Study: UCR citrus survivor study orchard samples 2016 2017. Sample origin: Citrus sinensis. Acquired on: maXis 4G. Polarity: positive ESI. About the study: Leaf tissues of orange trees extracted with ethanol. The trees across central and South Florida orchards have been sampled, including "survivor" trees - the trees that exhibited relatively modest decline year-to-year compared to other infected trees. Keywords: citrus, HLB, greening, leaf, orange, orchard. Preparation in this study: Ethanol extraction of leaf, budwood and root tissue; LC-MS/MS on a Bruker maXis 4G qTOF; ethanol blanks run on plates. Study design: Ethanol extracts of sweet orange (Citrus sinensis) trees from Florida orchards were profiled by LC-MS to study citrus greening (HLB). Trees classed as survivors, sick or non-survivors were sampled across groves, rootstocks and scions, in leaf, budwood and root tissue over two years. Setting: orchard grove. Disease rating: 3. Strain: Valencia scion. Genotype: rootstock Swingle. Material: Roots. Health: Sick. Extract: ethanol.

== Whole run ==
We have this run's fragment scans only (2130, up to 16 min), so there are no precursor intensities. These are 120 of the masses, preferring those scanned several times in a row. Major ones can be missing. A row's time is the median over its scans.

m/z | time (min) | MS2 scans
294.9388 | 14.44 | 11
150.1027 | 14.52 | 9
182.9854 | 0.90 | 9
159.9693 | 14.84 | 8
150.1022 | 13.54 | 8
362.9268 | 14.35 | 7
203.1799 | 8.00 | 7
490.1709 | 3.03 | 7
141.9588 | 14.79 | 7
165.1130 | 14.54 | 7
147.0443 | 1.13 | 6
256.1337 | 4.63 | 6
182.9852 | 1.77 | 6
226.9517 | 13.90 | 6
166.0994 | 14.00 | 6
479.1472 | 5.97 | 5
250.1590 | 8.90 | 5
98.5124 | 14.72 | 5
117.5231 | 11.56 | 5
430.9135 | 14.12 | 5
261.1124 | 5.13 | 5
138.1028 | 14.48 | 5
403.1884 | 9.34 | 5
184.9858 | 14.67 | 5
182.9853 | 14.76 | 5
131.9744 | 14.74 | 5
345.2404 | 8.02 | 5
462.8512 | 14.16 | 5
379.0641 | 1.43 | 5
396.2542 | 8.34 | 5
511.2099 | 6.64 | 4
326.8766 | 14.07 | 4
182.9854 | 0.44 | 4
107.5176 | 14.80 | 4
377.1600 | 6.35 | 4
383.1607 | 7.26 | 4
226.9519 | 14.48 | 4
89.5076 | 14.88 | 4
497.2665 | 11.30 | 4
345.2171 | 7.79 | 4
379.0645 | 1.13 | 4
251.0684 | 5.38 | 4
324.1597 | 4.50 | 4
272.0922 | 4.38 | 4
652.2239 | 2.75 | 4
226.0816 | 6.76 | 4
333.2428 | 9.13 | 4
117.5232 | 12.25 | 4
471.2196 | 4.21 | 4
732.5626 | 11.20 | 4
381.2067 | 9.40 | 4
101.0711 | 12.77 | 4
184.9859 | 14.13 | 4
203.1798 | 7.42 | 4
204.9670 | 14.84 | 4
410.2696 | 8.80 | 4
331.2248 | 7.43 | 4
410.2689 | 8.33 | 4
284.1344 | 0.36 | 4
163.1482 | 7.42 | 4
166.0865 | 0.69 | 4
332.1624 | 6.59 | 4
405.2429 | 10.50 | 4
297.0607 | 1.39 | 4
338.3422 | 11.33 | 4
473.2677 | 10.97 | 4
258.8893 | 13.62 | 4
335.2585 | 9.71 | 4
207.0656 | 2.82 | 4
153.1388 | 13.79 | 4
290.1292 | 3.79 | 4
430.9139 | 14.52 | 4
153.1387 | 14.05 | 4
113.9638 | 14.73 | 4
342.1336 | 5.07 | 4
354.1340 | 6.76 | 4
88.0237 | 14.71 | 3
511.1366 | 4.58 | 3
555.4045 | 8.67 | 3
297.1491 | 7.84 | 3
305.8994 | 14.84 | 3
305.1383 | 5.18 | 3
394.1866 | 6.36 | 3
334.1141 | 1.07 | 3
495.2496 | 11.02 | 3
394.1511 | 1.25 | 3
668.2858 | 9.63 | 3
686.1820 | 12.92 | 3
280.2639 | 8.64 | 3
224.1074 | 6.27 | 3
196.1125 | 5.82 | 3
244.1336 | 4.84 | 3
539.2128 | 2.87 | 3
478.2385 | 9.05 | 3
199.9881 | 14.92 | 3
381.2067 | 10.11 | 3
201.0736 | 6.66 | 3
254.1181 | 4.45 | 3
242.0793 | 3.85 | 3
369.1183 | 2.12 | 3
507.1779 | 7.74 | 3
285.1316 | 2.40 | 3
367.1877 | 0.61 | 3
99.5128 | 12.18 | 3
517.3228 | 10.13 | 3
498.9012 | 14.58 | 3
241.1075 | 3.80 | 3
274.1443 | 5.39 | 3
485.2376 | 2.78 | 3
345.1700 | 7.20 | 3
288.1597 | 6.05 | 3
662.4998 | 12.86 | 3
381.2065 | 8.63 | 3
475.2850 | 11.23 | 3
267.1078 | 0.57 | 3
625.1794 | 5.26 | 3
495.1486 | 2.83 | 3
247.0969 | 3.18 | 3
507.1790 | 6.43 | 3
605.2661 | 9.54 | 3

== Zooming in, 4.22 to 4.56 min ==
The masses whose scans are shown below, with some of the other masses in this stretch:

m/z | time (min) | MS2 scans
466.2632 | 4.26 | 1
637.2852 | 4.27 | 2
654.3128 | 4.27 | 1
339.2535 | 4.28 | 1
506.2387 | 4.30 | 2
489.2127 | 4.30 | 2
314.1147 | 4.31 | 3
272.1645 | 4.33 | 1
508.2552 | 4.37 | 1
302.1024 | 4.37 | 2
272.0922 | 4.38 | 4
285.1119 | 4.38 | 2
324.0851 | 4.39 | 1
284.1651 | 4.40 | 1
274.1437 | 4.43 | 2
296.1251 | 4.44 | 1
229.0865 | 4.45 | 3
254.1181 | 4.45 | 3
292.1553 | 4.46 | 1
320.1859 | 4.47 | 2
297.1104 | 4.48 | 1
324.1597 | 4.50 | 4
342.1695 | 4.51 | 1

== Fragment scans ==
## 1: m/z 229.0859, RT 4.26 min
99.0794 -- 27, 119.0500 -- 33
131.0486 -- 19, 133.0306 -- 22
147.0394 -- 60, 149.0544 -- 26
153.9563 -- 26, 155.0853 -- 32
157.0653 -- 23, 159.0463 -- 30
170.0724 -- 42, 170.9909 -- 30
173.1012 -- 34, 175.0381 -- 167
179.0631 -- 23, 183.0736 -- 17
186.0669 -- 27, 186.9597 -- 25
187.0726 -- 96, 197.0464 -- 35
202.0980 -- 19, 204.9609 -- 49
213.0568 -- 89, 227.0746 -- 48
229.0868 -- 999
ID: Composition C14H13O3+; not identified further.

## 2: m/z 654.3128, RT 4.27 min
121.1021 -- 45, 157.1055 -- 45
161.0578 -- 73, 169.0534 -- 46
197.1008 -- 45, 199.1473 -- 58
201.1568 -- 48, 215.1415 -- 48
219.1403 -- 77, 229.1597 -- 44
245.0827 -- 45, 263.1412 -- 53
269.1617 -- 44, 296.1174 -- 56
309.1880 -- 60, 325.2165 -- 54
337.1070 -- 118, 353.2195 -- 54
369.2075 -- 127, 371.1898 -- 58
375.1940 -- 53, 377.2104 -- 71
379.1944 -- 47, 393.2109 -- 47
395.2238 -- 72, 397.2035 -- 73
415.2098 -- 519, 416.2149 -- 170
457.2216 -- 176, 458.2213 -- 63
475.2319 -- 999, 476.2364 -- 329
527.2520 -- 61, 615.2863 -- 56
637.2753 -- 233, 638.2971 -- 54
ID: Ion formula probably C32H48NO13+.
Fragment ions:
121.1021 C9H13+
197.1008 C7H17O6+
199.1473 C15H19+
215.1415 C15H19O+
219.1403 C14H19O2+
229.1597 C16H21O+
245.0827 C14H13O4+
263.1412 C19H19O+
269.1617 C11H25O7+
309.1880 C21H25O2+
325.2165 C22H29O2+
337.1070 C20H17O5+
353.2195 C16H33O8+
369.2075 C23H29O4+
371.1898 C15H31O10+
379.1944 C17H31O9+
393.2109 C18H33O9+
395.2238 C25H31O4+
397.2035 C24H29O5+
415.2098 C24H31O6+
457.2216 C26H33O7+
475.2319 C26H35O8+
527.2520 C26H39O11+

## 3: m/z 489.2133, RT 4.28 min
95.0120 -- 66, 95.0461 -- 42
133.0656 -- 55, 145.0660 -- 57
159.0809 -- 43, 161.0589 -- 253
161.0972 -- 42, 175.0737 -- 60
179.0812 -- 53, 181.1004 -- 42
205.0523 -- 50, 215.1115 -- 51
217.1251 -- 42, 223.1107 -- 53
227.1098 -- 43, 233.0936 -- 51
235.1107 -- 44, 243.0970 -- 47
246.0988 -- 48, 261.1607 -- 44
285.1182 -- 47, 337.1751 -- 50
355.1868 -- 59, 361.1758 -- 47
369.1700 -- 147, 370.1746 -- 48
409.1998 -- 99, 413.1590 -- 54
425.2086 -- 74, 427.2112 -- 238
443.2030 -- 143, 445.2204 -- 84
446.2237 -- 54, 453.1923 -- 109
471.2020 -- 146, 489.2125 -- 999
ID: Ion formula probably C26H33O9+.
Candidates for C26H32O9 [M+H]+, with the chance of each:
18% isolimonoic acid, CC1(C)OCC2(C(O)CC(=O)O)C1CC(=O)C1(C)C2CCC2(C)C(c3ccoc3)OC(=O)C3OC321
9% Limonoate A-ring-lactone, CC1(C)OC2CC(=O)OCC23C1CC(=O)C1(C)C3CCC(C)(C(O)c2ccoc2)C12OC2C(=O)O
8% CC1(C)OC(=O)CC(O)C2(C)C1CC(=O)C1(C)C2C(O)CC2(C)C(c3ccoc3)OC(=O)C3OC321
5% CC1(C)OC(CC(=O)O)C2(CO)C1CC(=O)C1(C)C2CCC2(C)C(c3ccoc3)OC(=O)C3OC321
60% not listed
Fragment ions:
95.0120 C5H3O2+
133.0656 C9H9O+
145.0660 C10H9O+
159.0809 C11H11O+
161.0589 C10H9O2+
161.0972 C11H13O+
181.1004 C14H13+
223.1107 C16H15O+
235.1107 C17H15O+
285.1182 C10H21O9+
369.1700 C22H25O5+
409.1998 C25H29O5+
413.1590 C23H25O7+
427.2112 C25H31O6+
445.2204 C25H33O7+
453.1923 C26H29O7+
471.2020 C26H31O8+
489.2125 precursor

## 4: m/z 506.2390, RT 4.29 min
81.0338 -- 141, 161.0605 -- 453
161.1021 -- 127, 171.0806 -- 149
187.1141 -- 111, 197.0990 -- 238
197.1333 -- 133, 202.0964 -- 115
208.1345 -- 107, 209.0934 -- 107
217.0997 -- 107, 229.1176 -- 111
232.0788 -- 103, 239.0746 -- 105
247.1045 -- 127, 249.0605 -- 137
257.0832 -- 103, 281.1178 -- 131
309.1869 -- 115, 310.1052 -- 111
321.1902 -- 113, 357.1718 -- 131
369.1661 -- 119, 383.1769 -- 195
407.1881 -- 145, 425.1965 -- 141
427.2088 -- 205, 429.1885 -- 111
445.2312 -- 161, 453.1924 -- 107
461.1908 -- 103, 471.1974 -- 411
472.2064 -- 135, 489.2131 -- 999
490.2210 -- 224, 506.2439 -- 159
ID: Likely formula C26H32O9 ([M+NH4]+, ion C26H36NO9+).
Candidates for C26H32O9 [M+NH4]+, with the chance of each:
14% isolimonoic acid, CC1(C)OCC2(C(O)CC(=O)O)C1CC(=O)C1(C)C2CCC2(C)C(c3ccoc3)OC(=O)C3OC321
4% CC12CCC3C(=C1CC(=O)OC2c1ccoc1)CC1C(=O)C3(C)C(C(O)C(=O)OO)C(C)(C)C1O
82% not listed
Fragment ions:
81.0338 C5H5O+
161.0605 C10H9O2+
171.0806 C12H11O+
197.1333 C15H17+
208.1345 C12H18NO2+
217.0997 C17H13+
239.0746 C8H15O8+
249.0605 C9H13O8+
257.0832 C15H13O4+
281.1178 C18H17O3+
309.1869 C21H25O2+
321.1902 C15H29O7+
357.1718 C21H25O5+
407.1881 C25H27O5+
425.1965 C25H29O6+
427.2088 C25H31O6+
429.1885 C24H29O7+
453.1924 C26H29O7+
489.2131 C26H33O9+
506.2439 precursor

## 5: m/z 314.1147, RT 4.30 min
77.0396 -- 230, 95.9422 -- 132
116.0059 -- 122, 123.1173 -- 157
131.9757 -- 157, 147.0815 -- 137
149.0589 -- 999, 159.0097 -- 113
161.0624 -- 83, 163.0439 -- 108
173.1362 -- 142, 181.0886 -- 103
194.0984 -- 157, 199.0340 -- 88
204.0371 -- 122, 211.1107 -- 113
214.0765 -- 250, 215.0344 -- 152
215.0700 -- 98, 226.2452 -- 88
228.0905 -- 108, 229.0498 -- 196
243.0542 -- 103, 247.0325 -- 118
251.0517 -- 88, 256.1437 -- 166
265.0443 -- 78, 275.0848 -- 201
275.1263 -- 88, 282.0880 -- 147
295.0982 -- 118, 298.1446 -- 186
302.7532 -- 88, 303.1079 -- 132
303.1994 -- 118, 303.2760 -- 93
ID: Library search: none. No confident formula. Precursor loses CH4O to 282.0880. Low-mass fragments fit 123.1173 C9H15+, 77.0396 C6H5+.

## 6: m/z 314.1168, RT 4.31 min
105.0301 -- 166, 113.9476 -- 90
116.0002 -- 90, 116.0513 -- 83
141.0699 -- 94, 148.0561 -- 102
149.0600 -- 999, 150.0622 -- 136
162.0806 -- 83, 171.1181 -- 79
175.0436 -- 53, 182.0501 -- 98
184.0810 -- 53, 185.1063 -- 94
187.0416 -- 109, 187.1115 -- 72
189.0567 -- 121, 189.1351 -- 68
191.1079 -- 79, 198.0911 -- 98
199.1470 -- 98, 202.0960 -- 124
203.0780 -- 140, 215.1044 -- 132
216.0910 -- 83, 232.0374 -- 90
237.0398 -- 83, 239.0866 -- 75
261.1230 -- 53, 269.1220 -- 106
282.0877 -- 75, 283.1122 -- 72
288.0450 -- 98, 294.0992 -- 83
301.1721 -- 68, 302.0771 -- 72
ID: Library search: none. Candidate ion formulas, none certain: C13H20N3O4S+ 0.15. Low-mass fragments fit 171.1181 C13H15+, 141.0699 C11H9+.

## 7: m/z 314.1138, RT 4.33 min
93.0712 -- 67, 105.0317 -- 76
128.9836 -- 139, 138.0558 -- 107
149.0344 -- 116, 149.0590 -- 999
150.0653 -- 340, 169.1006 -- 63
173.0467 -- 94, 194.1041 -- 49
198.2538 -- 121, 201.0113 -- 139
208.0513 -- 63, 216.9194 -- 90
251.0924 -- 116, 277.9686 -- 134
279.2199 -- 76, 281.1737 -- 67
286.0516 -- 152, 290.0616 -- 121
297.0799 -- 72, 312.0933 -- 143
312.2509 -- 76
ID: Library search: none. Candidate ion formulas, none certain: C16H16N3O4+ 0.27. Low-mass fragments fit 93.0712 C7H9+.

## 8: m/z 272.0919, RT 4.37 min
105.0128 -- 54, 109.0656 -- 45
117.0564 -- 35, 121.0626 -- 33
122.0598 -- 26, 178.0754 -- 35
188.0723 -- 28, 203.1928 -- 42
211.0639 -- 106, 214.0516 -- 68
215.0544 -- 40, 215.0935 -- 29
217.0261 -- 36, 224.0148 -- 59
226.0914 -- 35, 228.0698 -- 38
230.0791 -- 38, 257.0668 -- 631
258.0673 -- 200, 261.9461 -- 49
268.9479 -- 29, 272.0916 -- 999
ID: Likely formula C15H13NO4 ([M+H]+, ion C15H14NO4+).
Fragment ions:
109.0656 C7H9O+
122.0598 C7H8NO+
188.0723 C11H10NO2+
214.0516 C12H8NO3+
272.0916 precursor

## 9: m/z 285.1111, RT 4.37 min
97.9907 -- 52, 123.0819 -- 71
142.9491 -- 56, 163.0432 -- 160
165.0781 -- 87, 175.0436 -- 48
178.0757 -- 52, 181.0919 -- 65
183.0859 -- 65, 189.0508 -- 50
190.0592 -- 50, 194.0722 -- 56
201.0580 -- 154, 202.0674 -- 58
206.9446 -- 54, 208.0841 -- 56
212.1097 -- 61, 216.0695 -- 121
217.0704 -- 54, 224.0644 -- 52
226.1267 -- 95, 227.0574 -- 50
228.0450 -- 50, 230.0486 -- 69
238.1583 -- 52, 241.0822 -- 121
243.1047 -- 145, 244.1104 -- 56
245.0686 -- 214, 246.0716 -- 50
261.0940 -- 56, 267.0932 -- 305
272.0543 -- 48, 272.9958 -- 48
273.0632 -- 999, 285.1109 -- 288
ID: Ion formula probably C17H17O4+. This scan alone may not settle the call. Some main peaks are unassigned, so the spectrum may be mixed.

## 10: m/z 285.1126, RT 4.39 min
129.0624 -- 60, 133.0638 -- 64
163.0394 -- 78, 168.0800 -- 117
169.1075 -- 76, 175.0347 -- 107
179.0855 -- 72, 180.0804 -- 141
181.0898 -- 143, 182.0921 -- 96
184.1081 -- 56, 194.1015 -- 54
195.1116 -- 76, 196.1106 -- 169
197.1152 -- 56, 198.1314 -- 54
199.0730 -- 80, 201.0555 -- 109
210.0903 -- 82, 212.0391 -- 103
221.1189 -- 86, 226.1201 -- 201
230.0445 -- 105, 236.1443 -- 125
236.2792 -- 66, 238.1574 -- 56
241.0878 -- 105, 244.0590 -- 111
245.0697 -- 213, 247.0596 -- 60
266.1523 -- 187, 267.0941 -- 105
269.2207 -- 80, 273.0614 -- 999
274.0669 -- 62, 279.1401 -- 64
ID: Ion formula probably C17H17O4+. This scan alone may not settle the call. Some main peaks are unassigned, so the spectrum may be mixed.

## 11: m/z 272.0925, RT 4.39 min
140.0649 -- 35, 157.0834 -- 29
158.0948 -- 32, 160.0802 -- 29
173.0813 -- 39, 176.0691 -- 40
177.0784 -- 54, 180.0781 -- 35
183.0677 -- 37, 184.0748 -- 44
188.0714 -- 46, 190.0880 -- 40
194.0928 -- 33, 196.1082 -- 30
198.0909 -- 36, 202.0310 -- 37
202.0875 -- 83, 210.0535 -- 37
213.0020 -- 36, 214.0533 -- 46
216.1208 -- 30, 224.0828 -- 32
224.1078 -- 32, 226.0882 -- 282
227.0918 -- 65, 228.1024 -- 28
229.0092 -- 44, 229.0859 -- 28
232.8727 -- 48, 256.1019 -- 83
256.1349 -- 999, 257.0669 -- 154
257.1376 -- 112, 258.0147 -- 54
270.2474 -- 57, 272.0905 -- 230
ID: Composition C15H14NO4+; not identified further. This scan alone may not settle the call. Some main peaks are unassigned, so the spectrum may be mixed.

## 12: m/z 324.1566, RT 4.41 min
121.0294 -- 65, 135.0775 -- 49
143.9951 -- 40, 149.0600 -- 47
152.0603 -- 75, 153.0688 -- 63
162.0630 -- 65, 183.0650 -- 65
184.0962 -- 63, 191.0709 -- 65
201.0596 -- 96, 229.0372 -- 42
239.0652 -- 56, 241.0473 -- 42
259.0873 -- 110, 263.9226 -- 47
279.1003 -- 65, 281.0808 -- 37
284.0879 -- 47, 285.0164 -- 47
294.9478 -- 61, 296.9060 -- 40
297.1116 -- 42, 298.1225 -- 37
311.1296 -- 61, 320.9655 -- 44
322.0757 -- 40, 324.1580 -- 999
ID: Ion formula probably C20H22NO3+. This scan alone may not settle the call.

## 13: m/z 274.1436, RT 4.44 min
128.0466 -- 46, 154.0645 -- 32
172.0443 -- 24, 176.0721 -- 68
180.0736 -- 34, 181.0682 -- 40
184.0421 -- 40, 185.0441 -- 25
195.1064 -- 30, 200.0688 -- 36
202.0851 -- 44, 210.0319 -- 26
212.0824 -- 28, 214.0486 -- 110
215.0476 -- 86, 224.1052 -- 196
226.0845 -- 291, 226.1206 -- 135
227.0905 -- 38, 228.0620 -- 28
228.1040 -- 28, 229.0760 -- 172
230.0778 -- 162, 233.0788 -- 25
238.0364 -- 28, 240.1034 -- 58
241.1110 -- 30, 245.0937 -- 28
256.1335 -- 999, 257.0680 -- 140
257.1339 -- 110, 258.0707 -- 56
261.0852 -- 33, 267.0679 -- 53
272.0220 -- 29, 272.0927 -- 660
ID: Composition C16H20NO3+; not identified further. This scan alone may not settle the call.

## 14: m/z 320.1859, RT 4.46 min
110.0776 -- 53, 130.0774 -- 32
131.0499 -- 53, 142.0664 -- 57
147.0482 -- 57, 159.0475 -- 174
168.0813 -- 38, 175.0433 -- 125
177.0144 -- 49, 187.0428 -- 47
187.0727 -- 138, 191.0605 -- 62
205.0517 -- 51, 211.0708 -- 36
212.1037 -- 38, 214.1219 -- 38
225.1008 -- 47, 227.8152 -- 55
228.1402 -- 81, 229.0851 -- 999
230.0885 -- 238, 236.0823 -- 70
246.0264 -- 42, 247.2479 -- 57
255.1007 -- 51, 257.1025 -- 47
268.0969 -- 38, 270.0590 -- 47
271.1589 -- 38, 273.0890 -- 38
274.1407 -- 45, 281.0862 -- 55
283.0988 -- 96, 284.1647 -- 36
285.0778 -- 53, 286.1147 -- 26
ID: Ion formula probably C18H26NO4+. Some main peaks are unassigned, so the spectrum may be mixed.

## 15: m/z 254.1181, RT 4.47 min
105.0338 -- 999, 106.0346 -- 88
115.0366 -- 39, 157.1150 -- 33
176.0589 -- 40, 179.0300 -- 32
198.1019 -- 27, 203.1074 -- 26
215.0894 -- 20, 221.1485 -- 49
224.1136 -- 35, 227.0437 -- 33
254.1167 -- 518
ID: Composition C16H16NO2+; not identified further. This scan alone may not settle the call.
Fragment ions:
105.0338 C7H5O+
254.1167 precursor

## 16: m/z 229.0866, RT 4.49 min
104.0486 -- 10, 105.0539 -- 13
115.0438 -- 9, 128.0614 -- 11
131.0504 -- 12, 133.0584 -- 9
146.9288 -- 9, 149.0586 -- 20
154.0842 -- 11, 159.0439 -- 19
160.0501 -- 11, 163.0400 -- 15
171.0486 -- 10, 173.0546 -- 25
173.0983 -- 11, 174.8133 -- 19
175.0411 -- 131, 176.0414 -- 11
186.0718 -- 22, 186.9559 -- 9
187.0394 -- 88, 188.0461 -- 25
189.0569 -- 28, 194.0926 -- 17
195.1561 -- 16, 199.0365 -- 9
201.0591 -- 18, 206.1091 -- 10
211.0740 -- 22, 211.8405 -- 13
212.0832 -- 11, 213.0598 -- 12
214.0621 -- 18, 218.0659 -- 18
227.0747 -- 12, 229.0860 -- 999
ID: Composition C14H13O3+; not identified further.

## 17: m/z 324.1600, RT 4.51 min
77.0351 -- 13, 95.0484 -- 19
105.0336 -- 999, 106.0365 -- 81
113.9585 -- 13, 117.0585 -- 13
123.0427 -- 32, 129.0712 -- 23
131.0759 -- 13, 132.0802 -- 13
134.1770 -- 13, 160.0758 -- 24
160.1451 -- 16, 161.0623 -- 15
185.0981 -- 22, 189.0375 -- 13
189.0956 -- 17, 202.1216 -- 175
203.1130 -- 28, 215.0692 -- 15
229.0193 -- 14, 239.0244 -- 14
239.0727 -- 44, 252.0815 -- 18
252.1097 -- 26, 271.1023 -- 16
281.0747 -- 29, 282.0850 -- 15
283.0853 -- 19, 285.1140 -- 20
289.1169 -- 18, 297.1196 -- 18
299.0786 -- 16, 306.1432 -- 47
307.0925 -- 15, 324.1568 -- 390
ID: Ion formula probably C20H22NO3+.
Fragment ions:
105.0336 C7H5O+
202.1216 C13H16NO+
324.1568 precursor

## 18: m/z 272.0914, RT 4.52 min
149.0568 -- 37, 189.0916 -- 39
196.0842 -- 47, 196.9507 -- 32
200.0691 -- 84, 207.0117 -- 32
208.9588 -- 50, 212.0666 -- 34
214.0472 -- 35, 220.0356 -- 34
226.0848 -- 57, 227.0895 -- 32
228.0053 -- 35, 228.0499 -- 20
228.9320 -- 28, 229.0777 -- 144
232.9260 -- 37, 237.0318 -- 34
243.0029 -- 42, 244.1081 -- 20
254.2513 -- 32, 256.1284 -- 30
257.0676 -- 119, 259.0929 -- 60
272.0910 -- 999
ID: Ion formula probably C15H14NO4+.

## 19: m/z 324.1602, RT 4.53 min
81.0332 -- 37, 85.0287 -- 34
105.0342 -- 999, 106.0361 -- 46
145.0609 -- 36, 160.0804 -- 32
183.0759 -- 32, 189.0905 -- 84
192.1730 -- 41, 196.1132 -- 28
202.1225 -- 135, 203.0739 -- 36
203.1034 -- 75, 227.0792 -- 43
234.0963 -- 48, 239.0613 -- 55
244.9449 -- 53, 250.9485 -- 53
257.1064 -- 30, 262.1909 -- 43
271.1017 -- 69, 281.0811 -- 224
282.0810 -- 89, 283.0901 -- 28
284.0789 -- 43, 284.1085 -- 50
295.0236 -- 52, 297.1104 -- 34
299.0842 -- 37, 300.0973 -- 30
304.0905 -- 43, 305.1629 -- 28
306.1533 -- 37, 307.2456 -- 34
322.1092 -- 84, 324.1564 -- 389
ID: Likely formula C20H21NO3 ([M+H]+, ion C20H22NO3+).
Fragment ions:
105.0342 C7H5O+
189.0905 C12H13O2+
202.1225 C13H16NO+
324.1564 precursor

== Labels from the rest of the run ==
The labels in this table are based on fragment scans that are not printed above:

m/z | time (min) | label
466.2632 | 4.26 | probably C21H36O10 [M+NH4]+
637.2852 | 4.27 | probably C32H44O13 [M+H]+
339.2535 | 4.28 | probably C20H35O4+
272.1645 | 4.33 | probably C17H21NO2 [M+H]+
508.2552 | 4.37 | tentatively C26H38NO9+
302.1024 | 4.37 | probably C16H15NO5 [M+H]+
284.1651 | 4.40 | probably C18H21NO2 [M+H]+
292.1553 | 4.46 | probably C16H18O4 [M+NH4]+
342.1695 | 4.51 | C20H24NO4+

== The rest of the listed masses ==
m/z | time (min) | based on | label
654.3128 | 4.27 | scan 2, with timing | probably [M+NH4]+ of the molecule that gives 637.2852 (C32H44O13)
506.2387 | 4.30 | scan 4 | probably C26H32O9 [M+NH4]+
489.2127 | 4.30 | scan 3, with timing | probably [M+H]+ of the molecule that gives 506.2387 (C26H32O9)
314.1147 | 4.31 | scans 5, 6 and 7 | no label
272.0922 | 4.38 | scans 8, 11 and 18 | probably C15H13NO4 [M+H]+
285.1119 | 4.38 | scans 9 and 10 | tentatively C17H17O4+ (the spectrum may be mixed)
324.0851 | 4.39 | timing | probably [M+Na]+ of the molecule that gives 302.1024 (C16H15NO5)
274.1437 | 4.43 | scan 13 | probably C16H20NO3+
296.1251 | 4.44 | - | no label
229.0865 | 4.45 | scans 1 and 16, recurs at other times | probably C14H13O3+ (perhaps background, or a peak's tail)
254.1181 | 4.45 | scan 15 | probably C16H16NO2+
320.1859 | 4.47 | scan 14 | tentatively C18H26NO4+ (the spectrum may be mixed)
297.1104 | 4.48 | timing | probably [M+Na]+ of the molecule that gives 292.1553 (C16H18O4)
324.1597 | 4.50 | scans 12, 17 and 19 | probably C20H21NO3 [M+H]+

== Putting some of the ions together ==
- At 4.27 min, 2 masses probably come from one molecule, C32H44O13: 637.2852 [M+H]+ and 654.3128 [M+NH4]+.
- At 4.30 min, 2 masses probably come from one molecule, C26H32O9: 506.2387 [M+NH4]+ and 489.2127 [M+H]+.
- At 4.37 min, 2 masses probably come from one molecule, C16H15NO5: 302.1024 [M+H]+ and 324.0851 [M+Na]+.
- At 4.46 min, 2 masses probably come from one molecule, C16H18O4: 292.1553 [M+NH4]+ and 297.1104 [M+Na]+.